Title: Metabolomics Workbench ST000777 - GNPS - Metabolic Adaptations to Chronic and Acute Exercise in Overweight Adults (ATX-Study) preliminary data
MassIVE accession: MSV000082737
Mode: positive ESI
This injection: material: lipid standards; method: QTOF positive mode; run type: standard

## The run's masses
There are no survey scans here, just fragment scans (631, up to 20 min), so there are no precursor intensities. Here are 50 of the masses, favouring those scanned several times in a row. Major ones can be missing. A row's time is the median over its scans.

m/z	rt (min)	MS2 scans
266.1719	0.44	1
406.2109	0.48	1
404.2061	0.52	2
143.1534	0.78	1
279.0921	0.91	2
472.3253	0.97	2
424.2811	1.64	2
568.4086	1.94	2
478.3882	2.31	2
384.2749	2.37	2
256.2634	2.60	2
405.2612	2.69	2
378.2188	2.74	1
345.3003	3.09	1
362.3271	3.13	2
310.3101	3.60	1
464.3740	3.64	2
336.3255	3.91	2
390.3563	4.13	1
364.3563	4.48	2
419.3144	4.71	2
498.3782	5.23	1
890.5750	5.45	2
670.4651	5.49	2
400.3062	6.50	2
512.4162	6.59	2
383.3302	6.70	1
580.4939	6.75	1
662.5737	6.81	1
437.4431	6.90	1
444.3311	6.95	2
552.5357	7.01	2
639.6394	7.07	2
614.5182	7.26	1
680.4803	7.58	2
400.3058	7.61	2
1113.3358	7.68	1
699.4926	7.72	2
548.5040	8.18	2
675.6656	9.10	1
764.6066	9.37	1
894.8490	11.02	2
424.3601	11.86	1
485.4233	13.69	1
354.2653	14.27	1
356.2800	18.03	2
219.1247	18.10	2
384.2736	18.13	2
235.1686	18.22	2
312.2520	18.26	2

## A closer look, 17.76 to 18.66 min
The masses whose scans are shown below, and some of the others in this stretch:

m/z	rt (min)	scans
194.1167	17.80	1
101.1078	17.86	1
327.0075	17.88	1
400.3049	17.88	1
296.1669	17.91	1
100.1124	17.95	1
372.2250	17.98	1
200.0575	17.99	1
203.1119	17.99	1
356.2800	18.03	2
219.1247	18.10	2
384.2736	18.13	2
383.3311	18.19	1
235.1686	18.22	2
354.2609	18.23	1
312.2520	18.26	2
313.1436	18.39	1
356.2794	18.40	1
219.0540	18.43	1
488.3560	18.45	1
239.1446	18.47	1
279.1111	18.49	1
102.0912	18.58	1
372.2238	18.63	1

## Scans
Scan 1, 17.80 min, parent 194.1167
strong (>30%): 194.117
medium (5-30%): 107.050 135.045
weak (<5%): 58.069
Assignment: [M]+ of C11H16NO2; best candidate, uncertain: (4-carboxyphenyl)methyl-trimethylazanium, C[N+](C)(C)Cc1ccc(C(=O)O)cc1. (p = 0.57).
Possible structures for C11H16NO2 [M]+ (probability):
  (4-carboxyphenyl)methyl-trimethylazanium, C[N+](C)(C)Cc1ccc(C(=O)O)cc1, p=0.57
  (3-carboxyphenyl)methyl-trimethylazanium, C[N+](C)(C)Cc1cccc(C(=O)O)c1, p=0.06
  none of these, p=0.37
Peaks:
  m/z 194.117 C11H16NO2+ precursor
  m/z 135.045 C8H7O2+ (C3H9N lost)
  m/z 107.050 C7H7O+ (C4H9NO lost)

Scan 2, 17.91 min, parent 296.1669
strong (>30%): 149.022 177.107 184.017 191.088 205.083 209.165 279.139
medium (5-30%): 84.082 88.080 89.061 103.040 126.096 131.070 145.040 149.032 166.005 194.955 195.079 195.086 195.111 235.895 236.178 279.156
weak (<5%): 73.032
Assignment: Fragments with one fitting formula: 103.040 C4H7O3+, 89.061 C4H9O2+, 84.082 C5H10N+. No confident formula. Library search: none.

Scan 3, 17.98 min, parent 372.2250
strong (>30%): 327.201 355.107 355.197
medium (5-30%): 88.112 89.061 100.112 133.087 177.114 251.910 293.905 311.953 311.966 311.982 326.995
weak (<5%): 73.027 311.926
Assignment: C15H34NO9+; most likely C15H30O9 as [M+NH4]+. No structure assigned.

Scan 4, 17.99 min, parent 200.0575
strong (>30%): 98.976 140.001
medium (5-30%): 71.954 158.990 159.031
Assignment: Reads as calcium adduct ion (CaC7H14NO3+). (p = 0.58)

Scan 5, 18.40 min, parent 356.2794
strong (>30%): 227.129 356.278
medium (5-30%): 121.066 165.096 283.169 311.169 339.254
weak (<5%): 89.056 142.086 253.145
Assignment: Likely CC(C)(C)CC(C)(C)c1ccc(OCCOCCOCCO)cc1 (C20H34O4, [M+NH4]+). (p = 0.73).
Possible structures for C20H34O4 [M+NH4]+ (probability):
  CC(C)(C)CC(C)(C)c1ccc(OCCOCCOCCO)cc1, p=0.73
  none of these, p=0.27
Peaks:
  m/z 356.278 C20H38NO4+ precursor
  m/z 339.254 C20H35O4+ (NH3 lost)
  m/z 227.129 C12H19O4+ (*c1ccc(OCCOCCOCCO)cc1)
  m/z 121.066 C8H9O+

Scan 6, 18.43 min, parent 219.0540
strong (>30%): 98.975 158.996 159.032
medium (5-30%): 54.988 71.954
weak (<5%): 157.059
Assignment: Reads as metal adduct ion. (p = 0.60)

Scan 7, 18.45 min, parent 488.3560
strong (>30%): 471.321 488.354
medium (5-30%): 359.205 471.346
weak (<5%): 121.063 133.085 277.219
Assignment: Ranked ion formulas (unconfirmed): C26H50NO7+ 0.21. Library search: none.

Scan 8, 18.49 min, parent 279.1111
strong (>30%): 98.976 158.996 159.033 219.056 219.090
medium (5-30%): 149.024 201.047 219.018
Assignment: Reads as metal adduct ion. (p = 0.79)

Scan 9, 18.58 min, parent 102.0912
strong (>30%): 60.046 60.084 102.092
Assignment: Ion formula probably C5H12NO+.

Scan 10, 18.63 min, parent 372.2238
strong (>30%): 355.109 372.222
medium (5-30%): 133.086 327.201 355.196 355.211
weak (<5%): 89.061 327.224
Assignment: Ion formula probably C15H34NO9+. This scan alone may not settle the call.

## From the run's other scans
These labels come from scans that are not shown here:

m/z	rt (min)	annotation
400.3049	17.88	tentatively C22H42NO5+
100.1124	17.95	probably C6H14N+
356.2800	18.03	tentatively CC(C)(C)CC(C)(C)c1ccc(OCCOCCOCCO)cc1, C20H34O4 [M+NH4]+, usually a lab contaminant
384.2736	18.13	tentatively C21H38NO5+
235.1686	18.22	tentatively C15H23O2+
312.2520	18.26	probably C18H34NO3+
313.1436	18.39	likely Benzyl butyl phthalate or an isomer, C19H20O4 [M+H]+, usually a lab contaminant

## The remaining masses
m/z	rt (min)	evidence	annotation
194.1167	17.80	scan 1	tentatively (4-carboxyphenyl)methyl-trimethylazanium, C11H16NO2 [M]+, usually a lab contaminant
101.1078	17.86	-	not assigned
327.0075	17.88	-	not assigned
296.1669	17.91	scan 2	not assigned
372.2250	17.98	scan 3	probably C15H30O9 [M+NH4]+
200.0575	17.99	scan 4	probably a calcium adduct ion
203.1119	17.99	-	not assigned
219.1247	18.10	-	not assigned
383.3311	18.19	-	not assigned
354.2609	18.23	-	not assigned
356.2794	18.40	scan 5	likely CC(C)(C)CC(C)(C)c1ccc(OCCOCCOCCO)cc1, C20H34O4 [M+NH4]+, usually a lab contaminant
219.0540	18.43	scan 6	probably a metal adduct ion
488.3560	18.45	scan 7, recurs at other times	not assigned (perhaps background, or a peak's tail)
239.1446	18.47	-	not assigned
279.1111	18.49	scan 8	probably a metal adduct ion
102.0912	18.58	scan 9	tentatively C5H12NO+
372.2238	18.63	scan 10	tentatively C15H34NO9+